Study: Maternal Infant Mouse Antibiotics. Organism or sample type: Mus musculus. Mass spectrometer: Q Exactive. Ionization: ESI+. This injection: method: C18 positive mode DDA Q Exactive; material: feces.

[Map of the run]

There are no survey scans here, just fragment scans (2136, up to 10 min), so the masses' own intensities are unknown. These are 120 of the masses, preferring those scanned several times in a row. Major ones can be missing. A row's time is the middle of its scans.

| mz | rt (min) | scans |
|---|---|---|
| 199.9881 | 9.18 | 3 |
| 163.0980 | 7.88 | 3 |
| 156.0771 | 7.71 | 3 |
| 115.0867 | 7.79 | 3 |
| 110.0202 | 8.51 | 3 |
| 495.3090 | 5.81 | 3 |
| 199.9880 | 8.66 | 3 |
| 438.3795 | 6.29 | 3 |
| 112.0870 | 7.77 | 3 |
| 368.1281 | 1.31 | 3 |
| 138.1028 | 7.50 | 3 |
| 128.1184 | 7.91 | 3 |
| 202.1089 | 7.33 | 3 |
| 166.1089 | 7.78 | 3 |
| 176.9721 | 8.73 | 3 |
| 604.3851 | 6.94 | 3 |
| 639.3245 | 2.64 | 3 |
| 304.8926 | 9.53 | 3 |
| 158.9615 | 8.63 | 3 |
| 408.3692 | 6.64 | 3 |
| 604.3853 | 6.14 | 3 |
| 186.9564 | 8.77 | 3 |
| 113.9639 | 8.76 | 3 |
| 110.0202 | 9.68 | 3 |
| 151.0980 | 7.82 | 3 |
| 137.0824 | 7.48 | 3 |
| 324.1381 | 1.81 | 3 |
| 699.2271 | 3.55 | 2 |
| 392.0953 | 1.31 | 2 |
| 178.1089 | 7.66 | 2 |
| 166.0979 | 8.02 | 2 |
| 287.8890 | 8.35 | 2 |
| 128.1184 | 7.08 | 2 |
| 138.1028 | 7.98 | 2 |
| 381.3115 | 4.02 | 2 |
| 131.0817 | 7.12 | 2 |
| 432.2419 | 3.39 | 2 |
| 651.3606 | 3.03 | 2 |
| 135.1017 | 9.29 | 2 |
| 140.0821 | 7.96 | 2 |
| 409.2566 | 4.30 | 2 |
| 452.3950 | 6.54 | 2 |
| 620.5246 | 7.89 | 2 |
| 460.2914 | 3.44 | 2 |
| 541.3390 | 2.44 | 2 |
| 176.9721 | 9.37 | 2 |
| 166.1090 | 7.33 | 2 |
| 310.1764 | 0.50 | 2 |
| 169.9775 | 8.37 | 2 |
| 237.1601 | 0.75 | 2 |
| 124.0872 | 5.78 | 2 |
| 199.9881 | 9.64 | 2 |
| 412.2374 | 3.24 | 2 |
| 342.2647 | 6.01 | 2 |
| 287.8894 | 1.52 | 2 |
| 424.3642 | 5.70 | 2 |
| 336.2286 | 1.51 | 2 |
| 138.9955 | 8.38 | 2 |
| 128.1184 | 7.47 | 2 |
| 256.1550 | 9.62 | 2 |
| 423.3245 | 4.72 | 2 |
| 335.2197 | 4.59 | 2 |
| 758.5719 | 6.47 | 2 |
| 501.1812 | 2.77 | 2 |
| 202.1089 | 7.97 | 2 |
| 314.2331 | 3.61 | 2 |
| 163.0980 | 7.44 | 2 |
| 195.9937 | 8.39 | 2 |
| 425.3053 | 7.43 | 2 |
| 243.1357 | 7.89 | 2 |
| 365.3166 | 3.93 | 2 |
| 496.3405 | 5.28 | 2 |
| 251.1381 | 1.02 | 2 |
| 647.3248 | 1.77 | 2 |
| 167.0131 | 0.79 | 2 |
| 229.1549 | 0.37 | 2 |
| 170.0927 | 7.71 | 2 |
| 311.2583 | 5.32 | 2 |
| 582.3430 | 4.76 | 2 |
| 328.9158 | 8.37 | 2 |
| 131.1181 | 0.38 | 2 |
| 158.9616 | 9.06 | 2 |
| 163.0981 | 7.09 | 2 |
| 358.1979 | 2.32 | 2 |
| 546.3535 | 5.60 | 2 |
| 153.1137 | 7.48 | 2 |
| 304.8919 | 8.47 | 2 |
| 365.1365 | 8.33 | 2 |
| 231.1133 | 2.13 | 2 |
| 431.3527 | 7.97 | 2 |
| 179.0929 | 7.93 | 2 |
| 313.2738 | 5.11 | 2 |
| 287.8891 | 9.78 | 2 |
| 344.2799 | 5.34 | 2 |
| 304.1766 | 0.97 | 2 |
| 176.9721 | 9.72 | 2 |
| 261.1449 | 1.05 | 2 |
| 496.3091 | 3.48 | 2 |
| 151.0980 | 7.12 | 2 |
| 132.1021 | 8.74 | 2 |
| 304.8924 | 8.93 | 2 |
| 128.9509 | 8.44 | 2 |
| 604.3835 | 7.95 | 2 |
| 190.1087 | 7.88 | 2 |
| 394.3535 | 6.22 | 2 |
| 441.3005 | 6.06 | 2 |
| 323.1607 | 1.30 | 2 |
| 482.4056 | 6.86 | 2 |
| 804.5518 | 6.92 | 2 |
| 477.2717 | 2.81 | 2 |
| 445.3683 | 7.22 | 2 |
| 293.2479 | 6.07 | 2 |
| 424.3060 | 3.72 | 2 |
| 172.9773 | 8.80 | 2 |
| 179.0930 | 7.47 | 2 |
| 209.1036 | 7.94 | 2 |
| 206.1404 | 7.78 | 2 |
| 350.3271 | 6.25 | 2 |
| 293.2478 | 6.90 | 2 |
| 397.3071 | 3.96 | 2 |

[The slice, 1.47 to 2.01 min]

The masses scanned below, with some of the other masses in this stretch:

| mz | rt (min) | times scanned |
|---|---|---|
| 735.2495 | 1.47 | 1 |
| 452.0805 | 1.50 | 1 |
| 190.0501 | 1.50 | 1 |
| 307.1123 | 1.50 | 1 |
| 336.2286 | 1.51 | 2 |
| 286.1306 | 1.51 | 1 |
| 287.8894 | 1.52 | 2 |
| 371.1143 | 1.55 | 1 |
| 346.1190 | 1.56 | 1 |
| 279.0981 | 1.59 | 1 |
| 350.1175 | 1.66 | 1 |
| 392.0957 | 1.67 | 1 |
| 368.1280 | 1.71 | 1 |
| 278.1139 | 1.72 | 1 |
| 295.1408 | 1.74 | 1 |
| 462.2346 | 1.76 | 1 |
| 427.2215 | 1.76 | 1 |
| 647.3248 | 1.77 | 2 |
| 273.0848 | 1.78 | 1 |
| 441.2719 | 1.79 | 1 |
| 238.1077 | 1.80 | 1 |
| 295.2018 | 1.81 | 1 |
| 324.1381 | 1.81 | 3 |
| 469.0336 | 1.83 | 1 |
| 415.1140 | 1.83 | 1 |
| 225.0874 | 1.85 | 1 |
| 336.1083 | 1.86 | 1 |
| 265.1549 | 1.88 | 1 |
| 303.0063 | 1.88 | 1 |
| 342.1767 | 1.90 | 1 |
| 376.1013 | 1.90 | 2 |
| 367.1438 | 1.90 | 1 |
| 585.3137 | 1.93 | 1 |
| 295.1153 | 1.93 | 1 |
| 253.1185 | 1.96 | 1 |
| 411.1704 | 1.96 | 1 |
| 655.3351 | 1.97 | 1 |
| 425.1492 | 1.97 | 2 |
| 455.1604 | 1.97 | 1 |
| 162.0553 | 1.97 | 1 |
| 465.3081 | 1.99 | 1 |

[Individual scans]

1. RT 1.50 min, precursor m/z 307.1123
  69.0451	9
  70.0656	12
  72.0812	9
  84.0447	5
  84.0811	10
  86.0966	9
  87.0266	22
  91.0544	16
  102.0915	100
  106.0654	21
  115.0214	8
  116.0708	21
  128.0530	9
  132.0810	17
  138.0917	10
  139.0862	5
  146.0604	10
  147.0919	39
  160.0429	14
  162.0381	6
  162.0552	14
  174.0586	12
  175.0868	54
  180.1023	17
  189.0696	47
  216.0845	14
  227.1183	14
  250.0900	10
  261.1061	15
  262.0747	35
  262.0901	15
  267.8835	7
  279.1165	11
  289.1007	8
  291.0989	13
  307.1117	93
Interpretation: Ion formula probably C15H19N2O3S+. This scan alone may not settle the call.
Assigned peaks:
307.1117 precursor
289.1007 C15H17N2O2S+ (H2O lost)
279.1165 C14H19N2O2S+ (CO lost)
262.0901 C14H16NO2S+ (CH3NO lost)
261.1061 C14H17N2OS+ (CH2O2 lost)
250.0900 C13H16NO2S+ (C2H3NO lost)
227.1183 C14H15N2O+ (CH4O2S lost)
216.0845 C13H14NS+ (C2H5NO3 lost)
189.0696 C7H13N2O2S+ (C8H6O lost)
180.1023 C10H14NO2+ (C5H5NOS lost)
175.0868 C10H11N2O+ (C5H8O2S lost)
174.0586 C7H12NO2S+ (C8H7NO lost)
162.0552 C9H8NO2+ (C6H11NOS lost)
162.0381 C9H8NS+ (C6H11NO3 lost)
160.0429 C6H10NO2S+ (C9H9NO lost)
147.0919 C9H11N2+ (C6H8O3S lost)
146.0604 C9H8NO+ (C6H11NO2S lost)
139.0862 C7H11N2O+ (C8H8O2S lost)
138.0917 C8H12NO+ (C7H7NO2S lost)
132.0810 C9H10N+ (C6H9NO3S lost)
128.0530 C6H10NS+ (C9H9NO3 lost)
116.0708 C5H10NO2+ (C10H9NOS lost)
115.0214 C5H7OS+ (C10H12N2O2 lost)
106.0654 C7H8N+
102.0915 C5H12NO+
91.0544 C7H7+
87.0266 C4H7S+
86.0966 C5H12N+
84.0811 C5H10N+
84.0447 C4H6NO+
72.0812 C4H10N+
70.0656 C4H8N+
69.0451 C3H5N2+

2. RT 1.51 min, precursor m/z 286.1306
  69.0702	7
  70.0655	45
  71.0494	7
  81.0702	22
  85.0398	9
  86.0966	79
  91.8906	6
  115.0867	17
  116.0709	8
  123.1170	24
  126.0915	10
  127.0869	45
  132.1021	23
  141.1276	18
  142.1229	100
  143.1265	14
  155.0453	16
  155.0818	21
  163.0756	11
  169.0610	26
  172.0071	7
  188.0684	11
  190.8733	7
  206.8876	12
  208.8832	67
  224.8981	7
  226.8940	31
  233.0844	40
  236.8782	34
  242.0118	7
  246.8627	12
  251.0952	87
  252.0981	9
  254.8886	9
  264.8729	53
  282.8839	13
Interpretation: By mass alone: 155.0818 C7H11N2O2+, 142.1229 C8H16NO+, 141.1276 C9H17O+, 132.1021 C6H14NO2+, 127.0869 C6H11N2O+, 126.0915 C7H12NO+, 123.1170 C9H15+, 116.0709 C5H10NO2+, 115.0867 C5H11N2O+, 86.0966 C5H12N+, 85.0398 C3H5N2O+, 81.0702 C6H9+, 71.0494 C4H7O+, 70.0655 C4H8N+, 69.0702 C5H9+. Commonly read as 86.0966 (leucine or isoleucine immonium), 70.0655 (proline immonium), though other structures fit.

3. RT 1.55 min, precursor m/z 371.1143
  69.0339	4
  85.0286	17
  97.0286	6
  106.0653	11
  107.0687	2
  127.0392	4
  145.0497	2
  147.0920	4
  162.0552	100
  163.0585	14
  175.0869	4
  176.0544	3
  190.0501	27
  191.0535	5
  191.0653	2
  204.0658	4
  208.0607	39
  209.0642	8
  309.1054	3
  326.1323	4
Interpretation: By mass alone: 106.0653 C7H8N+, 97.0286 C5H5O2+, 85.0286 C4H5O2+.

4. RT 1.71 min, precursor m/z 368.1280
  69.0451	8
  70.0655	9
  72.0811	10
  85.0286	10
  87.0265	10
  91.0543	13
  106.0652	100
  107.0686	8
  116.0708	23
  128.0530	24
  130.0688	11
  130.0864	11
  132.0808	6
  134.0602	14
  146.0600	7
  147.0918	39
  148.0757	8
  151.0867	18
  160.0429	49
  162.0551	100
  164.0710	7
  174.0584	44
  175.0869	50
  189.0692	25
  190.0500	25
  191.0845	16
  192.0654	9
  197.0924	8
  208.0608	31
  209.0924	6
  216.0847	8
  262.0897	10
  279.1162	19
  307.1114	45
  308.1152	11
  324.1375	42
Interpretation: C16H22N3O5S+; most likely C16H21N3O5S as [M+H]+. No structure assigned. Class: Carboxylic acids and derivatives.
Candidates for C16H21N3O5S [M+H]+, with the chance of each:
CC1(C)SC(C(NC(=O)C(N)c2ccccc2)C(=O)O)NC1C(=O)O (48%)
something else (52%)
Assigned peaks:
324.1375 C15H22N3O3S+ (CO2 lost)
307.1114 C15H19N2O3S+ (CH3NO2 lost)
279.1162 C14H19N2O2S+ (C2H3NO3 lost)
262.0897 C14H16NO2S+ (C2H6N2O3 lost)
216.0847 C13H14NS+ (C3H8N2O5 lost)
209.0924 C10H13N2O3+ (C6H9NO2S lost)
208.0608 C10H10NO4+ (C6H12N2OS lost)
197.0924 C9H13N2O3+ (C7H9NO2S lost)
192.0654 C10H10NO3+ (C6H12N2O2S lost)
191.0845 C7H15N2O2S+ (C9H7NO3 lost)
190.0500 C10H8NO3+ (C6H14N2O2S lost)
189.0692 C7H13N2O2S+ (C9H9NO3 lost)
175.0869 C10H11N2O+ (C6H11NO4S lost)
174.0584 C7H12NO2S+ (C9H10N2O3 lost)
164.0710 C9H10NO2+
162.0551 C9H8NO2+
160.0429 C6H10NO2S+
151.0867 C8H11N2O+
148.0757 C9H10NO+
147.0918 C9H11N2+
146.0600 C9H8NO+
134.0602 C8H8NO+
132.0808 C9H10N+
130.0864 C6H12NO2+
130.0688 C6H12NS+
128.0530 C6H10NS+
116.0708 C5H10NO2+
106.0652 C7H8N+
91.0543 C7H7+
87.0265 C4H7S+
85.0286 C4H5O2+
72.0811 C4H10N+
70.0655 C4H8N+
69.0451 C3H5N2+

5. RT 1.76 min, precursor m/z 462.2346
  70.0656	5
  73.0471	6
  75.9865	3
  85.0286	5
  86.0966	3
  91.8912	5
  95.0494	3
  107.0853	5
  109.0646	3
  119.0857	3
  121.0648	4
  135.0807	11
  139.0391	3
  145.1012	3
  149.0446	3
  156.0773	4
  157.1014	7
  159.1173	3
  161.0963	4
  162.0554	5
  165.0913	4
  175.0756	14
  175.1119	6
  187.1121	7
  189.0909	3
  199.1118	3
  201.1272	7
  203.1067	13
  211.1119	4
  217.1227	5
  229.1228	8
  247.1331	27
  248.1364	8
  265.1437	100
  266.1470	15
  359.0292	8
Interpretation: C21H36NO10+; most likely C21H32O10 as [M+NH4]+. No structure assigned. Class: Prenol lipids.
Candidates for C21H32O10 [M+NH4]+, with the chance of each:
dihydrophaseic acid 4-O-glucoside, CC(C=CC1(O)C2(C)COC1(C)CC(OC1OC(CO)C(O)C(O)C1O)C2)=CC(=O)O (27%)
CC1C2(OC3OC(CO)C(O)C(O)C3O)CC34CC(=O)OC3(CC(O)C4C)C1(C)CO2 (5%)
something else (68%)
Assigned peaks:
265.1437 C15H21O4+ (C6H15NO6 lost)
247.1331 C15H19O3+
229.1228 C15H17O2+
217.1227 C14H17O2+
211.1119 C15H15O+
203.1067 C13H15O2+
201.1272 C14H17O+
187.1121 C13H15O+
175.1119 C12H15O+
175.0756 C11H11O2+
162.0554 C9H8NO2+
161.0963 C11H13O+
157.1014 C12H13+
135.0807 C9H11O+
121.0648 C8H9O+
107.0853 C8H11+
85.0286 C4H5O2+

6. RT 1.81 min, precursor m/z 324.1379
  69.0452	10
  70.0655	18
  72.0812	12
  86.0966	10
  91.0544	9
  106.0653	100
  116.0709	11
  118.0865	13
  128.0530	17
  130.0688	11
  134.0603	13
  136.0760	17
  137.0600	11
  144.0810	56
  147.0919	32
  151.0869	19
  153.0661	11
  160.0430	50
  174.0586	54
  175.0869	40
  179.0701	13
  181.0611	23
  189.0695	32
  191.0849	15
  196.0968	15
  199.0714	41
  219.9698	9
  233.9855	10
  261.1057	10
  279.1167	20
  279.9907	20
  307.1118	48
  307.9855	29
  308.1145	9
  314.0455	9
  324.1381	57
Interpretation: The ion is C15H22N3O3S+. Class: Carboxylic acids and derivatives.
Assigned peaks:
324.1381 precursor
307.1118 C15H19N2O3S+ (NH3 lost)
279.1167 C14H19N2O2S+ (CH3NO lost)
261.1057 C14H17N2OS+ (CH5NO2 lost)
196.0968 C10H14NO3+ (C5H8N2S lost)
191.0849 C7H15N2O2S+ (C8H7NO lost)
189.0695 C7H13N2O2S+ (C8H9NO lost)
181.0611 C8H9N2O3+ (C7H13NS lost)
179.0701 C10H11O3+ (C5H11N3S lost)
175.0869 C10H11N2O+ (C5H11NO2S lost)
174.0586 C7H12NO2S+ (C8H10N2O lost)
160.0430 C6H10NO2S+ (C9H12N2O lost)
153.0661 C7H9N2O2+ (C8H13NOS lost)
151.0869 C8H11N2O+ (C7H11NO2S lost)
147.0919 C9H11N2+ (C6H11NO3S lost)
144.0810 C10H10N+ (C5H12N2O3S lost)
137.0600 C8H9O2+ (C7H13N3OS lost)
136.0760 C8H10NO+ (C7H12N2O2S lost)
134.0603 C8H8NO+ (C7H14N2O2S lost)
130.0688 C6H12NS+ (C9H10N2O3 lost)
128.0530 C6H10NS+ (C9H12N2O3 lost)
118.0865 C5H12NO2+
116.0709 C5H10NO2+
106.0653 C7H8N+
91.0544 C7H7+
86.0966 C5H12N+
72.0812 C4H10N+
70.0655 C4H8N+
69.0452 C3H5N2+

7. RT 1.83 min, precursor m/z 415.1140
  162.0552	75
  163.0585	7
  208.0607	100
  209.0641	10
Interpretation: The ion is C20H19N2O8+.
Assigned peaks:
208.0607 C10H10NO4+
162.0552 C9H8NO2+

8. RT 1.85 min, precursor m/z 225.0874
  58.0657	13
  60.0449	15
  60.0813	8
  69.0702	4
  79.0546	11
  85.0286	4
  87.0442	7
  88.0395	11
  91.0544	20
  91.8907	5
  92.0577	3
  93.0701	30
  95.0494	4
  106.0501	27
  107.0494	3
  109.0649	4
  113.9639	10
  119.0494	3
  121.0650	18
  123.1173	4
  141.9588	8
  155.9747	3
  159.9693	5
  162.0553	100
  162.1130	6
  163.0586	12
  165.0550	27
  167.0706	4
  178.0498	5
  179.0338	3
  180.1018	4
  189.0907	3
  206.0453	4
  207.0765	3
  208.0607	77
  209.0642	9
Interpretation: C10H13N2O4+; most likely C10H9NO4 as [M+NH4]+. No structure assigned.
Assigned peaks:
208.0607 C10H10NO4+ (NH3 lost)
178.0498 C9H8NO3+ (CH5NO lost)
167.0706 C9H11O3+ (CH2N2O lost)
165.0550 C9H9O3+ (CH4N2O lost)
162.0553 C9H8NO2+ (CH5NO2 lost)
121.0650 C8H9O+ (C2H4N2O3 lost)
106.0501 C3H8NO3+ (C7H5NO lost)
93.0701 C7H9+ (C3H4N2O4 lost)
91.0544 C7H7+ (C3H6N2O4 lost)
88.0395 C3H6NO2+ (C7H7NO2 lost)
87.0442 C4H7O2+ (C6H6N2O2 lost)
85.0286 C4H5O2+ (C6H8N2O2 lost)
79.0546 C6H7+ (C4H6N2O4 lost)
60.0449 C2H6NO+ (C8H7NO3 lost)
58.0657 C3H8N+ (C7H5NO4 lost)

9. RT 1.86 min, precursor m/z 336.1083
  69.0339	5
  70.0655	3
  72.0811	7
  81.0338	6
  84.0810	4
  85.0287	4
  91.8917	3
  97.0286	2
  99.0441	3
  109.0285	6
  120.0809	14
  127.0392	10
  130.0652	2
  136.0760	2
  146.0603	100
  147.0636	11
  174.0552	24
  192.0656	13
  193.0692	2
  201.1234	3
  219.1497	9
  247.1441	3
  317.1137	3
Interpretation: The ion is C16H18NO7+.
Candidates for C16H19NO8 [M+H-H2O]+, with the chance of each:
2-oxindole-3-acetyl-glucose, O=C(CC1C(=O)Nc2ccccc21)OC1OC(CO)C(O)C(O)C1O (8%)
O=C(CC1C(=O)Nc2ccccc21)OCC1OC(O)C(O)C(O)C1O (in silico) (5%)
something else (87%)
Assigned peaks:
192.0656 C10H10NO3+ (C6H8O4 lost)
174.0552 C10H8NO2+ (C6H10O5 lost)
146.0603 C9H8NO+ (C7H10O6 lost)
127.0392 C6H7O3+
120.0809 C8H10N+
109.0285 C6H5O2+
84.0810 C5H10N+
81.0338 C5H5O+
72.0811 C4H10N+
69.0339 C4H5O+

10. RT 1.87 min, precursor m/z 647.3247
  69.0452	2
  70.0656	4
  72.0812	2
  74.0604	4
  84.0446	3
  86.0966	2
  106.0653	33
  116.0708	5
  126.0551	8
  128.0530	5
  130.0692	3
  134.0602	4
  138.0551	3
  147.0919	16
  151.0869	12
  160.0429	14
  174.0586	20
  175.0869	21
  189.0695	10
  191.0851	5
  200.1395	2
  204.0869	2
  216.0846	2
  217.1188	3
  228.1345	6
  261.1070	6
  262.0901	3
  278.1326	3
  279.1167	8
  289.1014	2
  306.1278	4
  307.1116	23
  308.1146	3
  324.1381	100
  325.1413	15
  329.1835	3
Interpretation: The ion is C27H47N6O12+. This scan alone may not settle the call.
Assigned peaks:
324.1381 C23H18NO+
307.1116 C23H15O+
279.1167 C22H15+
228.1345 C10H18N3O3+
191.0851 C15H11+
189.0695 C15H9+
175.0869 C10H11N2O+
151.0869 C8H11N2O+
147.0919 C9H11N2+
126.0551 C6H8NO2+
116.0708 C5H10NO2+
106.0653 C7H8N+
70.0656 C4H8N+

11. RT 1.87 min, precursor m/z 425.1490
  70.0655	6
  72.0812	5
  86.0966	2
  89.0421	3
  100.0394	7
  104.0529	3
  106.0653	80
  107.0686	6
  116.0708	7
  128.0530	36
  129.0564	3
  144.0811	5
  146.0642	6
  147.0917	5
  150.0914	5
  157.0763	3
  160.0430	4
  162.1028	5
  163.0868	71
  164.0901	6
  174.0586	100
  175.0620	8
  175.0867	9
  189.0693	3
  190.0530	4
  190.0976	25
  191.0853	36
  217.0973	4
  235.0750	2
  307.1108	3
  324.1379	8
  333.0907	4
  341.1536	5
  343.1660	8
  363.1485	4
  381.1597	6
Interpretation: C18H25N4O6S+; most likely C18H24N4O6S as [M+H]+. No structure assigned.
Assigned peaks:
381.1597 C17H25N4O4S+ (CO2 lost)
341.1536 C16H25N2O4S+ (C2N2O2 lost)
324.1379 C15H22N3O3S+ (C3H3NO3 lost)
190.0976 C10H12N3O+
190.0530 C7H12NO3S+
175.0867 C10H11N2O+
174.0586 C7H12NO2S+
163.0868 C9H11N2O+
162.1028 C9H12N3+
150.0914 C9H12NO+
147.0917 C9H11N2+
146.0642 C6H12NOS+
144.0811 C10H10N+
128.0530 C6H10NS+
116.0708 C5H10NO2+
106.0653 C7H8N+
100.0394 C4H6NO2+
72.0812 C4H10N+
70.0655 C4H8N+

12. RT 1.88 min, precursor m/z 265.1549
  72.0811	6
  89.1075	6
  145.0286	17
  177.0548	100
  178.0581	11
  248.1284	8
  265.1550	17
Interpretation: C14H20N2O3, seen as [M+H]+. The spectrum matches Feruloylputrescine, C(=CC(=O)NCCCCN)c1ccc(O)c(OC)c1 (MSI level 2).
Assigned peaks:
265.1550 precursor
248.1284 C14H18NO3+ (NH3 lost)
177.0548 C10H9O3+ feruloyl acylium
145.0286 C9H5O2+
89.1075 C4H13N2+ (C10H8O3 lost)
72.0811 C4H10N+ (C10H11NO3 lost)

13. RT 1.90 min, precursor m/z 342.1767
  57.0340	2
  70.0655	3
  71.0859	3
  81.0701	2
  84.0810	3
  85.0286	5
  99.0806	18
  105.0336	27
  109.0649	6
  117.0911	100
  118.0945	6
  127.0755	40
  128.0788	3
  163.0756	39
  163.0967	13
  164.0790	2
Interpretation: C13H28NO9+; most likely C13H24O9 as [M+NH4]+. No structure assigned.
Assigned peaks:
163.0967 C7H15O4+ (C6H13NO5 lost)
163.0756 C10H11O2+
127.0755 C7H11O2+
117.0911 C6H13O2+
109.0649 C7H9O+
105.0336 C7H5O+
99.0806 C6H11O+
85.0286 C4H5O2+

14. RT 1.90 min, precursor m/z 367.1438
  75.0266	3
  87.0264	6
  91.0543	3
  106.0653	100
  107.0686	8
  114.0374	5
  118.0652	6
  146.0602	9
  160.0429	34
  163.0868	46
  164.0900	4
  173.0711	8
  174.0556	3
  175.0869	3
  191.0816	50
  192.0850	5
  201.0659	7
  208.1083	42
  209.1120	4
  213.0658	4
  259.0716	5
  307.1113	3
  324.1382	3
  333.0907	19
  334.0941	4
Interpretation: C16H23N4O4S+; most likely C16H22N4O4S as [M+H]+. No structure assigned.
Assigned peaks:
259.0716 C13H11N2O4+
208.1083 C10H14N3O2+ (C6H9NO2S lost)
191.0816 C10H11N2O2+ (C6H12N2O2S lost)
173.0711 C10H9N2O+ (C6H14N2O3S lost)
163.0868 C9H11N2O+
160.0429 C6H10NO2S+
146.0602 C9H8NO+
118.0652 C8H8N+
114.0374 C5H8NS+
106.0653 C7H8N+
87.0264 C4H7S+

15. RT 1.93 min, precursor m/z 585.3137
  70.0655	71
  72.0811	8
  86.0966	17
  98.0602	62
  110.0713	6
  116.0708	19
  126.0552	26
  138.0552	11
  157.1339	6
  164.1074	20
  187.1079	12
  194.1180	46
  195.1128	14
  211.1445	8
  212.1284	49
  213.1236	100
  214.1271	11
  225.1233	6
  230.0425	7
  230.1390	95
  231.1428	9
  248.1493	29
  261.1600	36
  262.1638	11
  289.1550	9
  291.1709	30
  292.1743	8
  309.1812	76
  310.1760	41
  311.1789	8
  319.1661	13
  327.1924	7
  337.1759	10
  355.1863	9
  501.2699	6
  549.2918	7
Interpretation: C27H45N4O10+; most likely C27H44N4O10 as [M+H]+. No structure assigned. Class: Carboxylic acids and derivatives.
Candidates for C27H44N4O10 [M+H]+, with the chance of each:
CC(C)CC(NCC(=O)C(O)C(O)C(O)CO)C(=O)N1CCCC1C(=O)N1CCCC1C(=O)N1CCCC1C(=O)O (in silico) (12%)
CCC(C)C(NCC(=O)C(O)C(O)C(O)CO)C(=O)N1CCCC1C(=O)N1CCCC1C(=O)N1CCCC1C(=O)O (in silico) (5%)
something else (83%)
Assigned peaks:
549.2918 C27H41N4O8+ (2 H2O lost)
501.2699 C25H41O10+ (C2H4N4 lost)
355.1863 C17H27N2O6+
337.1759 C17H25N2O5+
327.1924 C16H27N2O5+
319.1661 C17H23N2O4+
310.1760 C15H24N3O4+
309.1812 C16H25N2O4+
291.1709 C16H23N2O3+
289.1550 C16H21N2O3+
261.1600 C15H21N2O2+
248.1493 C11H22NO5+
230.1390 C11H20NO4+
225.1233 C11H17N2O3+
213.1236 C10H17N2O3+
212.1284 C11H18NO3+
211.1445 C11H19N2O2+
195.1128 C10H15N2O2+
194.1180 C11H16NO2+
187.1079 C8H15N2O3+
164.1074 C10H14NO+
157.1339 C8H17N2O+
138.0552 C7H8NO2+
126.0552 C6H8NO2+
116.0708 C5H10NO2+
110.0713 C5H8N3+
98.0602 C5H8NO+
86.0966 C5H12N+
72.0811 C4H10N+
70.0655 C4H8N+

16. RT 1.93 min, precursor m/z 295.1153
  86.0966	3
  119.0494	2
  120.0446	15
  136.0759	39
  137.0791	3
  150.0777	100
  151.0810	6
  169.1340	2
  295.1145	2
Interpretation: Ion formula probably C11H15N6O4+.
Candidates for C11H14N6O4 [M+H]+, with the chance of each:
CNc1ncnc2c1ncn2C1OC(C(=O)O)C(N)C1O (16%)
CC(O)C(NC(=O)N(C)c1ncnc2nc[nH]c12)C(=O)O (4%)
something else (80%)
Assigned peaks:
295.1145 precursor
150.0777 C6H8N5+ (C5H7NO4 lost)
136.0759 C8H10NO+ (C3H5N5O3 lost)
120.0446 C7H6NO+ (C4H9N5O3 lost)

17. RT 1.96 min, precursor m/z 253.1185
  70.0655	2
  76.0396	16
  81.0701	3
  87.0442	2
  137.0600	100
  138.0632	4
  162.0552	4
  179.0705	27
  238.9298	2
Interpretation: Ion formula probably C12H17N2O4+.
Assigned peaks:
179.0705 C10H11O3+ (C2H6N2O lost)
162.0552 C9H8NO2+ (C3H9NO2 lost)
137.0600 C8H9O2+ (C4H8N2O2 lost)
76.0396 C2H6NO2+ (C10H11NO2 lost)

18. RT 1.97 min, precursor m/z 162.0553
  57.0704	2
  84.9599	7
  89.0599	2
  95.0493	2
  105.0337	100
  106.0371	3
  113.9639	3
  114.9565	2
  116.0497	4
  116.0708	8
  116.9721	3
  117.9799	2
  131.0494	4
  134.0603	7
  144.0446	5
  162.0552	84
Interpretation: The ion is C9H8NO2+. Possibly formed in the source.
Assigned peaks:
162.0552 precursor
144.0446 C9H6NO+ (H2O lost)
134.0603 C8H8NO+ (CO lost)
105.0337 C7H5O+ (C2H3NO lost)

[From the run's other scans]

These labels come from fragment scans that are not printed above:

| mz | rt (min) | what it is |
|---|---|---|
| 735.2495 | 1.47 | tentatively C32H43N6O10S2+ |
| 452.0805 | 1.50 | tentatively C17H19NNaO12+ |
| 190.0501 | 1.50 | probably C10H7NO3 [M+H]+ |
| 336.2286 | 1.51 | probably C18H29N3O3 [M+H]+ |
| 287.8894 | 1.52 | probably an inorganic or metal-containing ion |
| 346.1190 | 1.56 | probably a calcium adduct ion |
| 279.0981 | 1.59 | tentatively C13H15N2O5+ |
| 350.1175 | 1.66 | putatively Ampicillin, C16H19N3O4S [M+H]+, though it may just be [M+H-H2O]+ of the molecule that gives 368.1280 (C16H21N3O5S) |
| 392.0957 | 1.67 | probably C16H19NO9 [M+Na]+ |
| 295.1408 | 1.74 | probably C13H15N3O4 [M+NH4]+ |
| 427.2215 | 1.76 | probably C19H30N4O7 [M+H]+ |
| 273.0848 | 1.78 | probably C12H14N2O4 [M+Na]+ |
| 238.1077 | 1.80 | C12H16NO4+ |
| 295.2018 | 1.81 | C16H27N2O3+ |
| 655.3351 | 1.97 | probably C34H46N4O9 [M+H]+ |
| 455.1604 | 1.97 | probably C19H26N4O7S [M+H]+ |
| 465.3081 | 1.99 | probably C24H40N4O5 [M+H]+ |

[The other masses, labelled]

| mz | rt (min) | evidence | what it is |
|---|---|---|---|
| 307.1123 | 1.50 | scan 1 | tentatively C15H19N2O3S+ |
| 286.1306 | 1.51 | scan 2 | unassigned |
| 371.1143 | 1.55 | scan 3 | unassigned |
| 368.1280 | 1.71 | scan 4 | probably C16H21N3O5S [M+H]+ |
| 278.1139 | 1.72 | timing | probably [M+H]+ of the molecule that gives 295.1408 (C13H15N3O4) |
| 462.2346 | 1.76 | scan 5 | probably C21H32O10 [M+NH4]+ |
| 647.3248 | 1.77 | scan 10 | probably C27H47N6O12+ |
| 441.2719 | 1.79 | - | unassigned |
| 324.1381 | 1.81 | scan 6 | C15H22N3O3S+ |
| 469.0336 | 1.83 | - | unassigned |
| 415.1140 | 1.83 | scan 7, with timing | probably [2M+H]+ of the molecule that gives 225.0874 (C10H9NO4) |
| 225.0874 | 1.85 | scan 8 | probably C10H9NO4 [M+NH4]+ |
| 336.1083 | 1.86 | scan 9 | C16H18NO7+ |
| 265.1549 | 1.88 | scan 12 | putatively Feruloylputrescine, C14H20N2O3 [M+H]+ |
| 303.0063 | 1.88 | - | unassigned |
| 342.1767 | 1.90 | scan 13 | probably C13H24O9 [M+NH4]+ |
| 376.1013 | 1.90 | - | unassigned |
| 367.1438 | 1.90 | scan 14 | probably C16H22N4O4S [M+H]+ |
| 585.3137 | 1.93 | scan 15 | probably C27H44N4O10 [M+H]+ |
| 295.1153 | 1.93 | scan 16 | tentatively C11H15N6O4+ |
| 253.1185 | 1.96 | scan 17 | tentatively C12H17N2O4+ |
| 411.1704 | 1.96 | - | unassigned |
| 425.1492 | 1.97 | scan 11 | probably C18H24N4O6S [M+H]+ |
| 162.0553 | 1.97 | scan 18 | C9H8NO2+ |

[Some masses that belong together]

- At 1.74 min, 2 masses probably come from one molecule, C13H15N3O4: 295.1408 [M+NH4]+ and 278.1139 [M+H]+.
- At 1.85 min, 2 masses probably come from one molecule, C10H9NO4: 225.0874 [M+NH4]+ and 415.1140 [2M+H]+.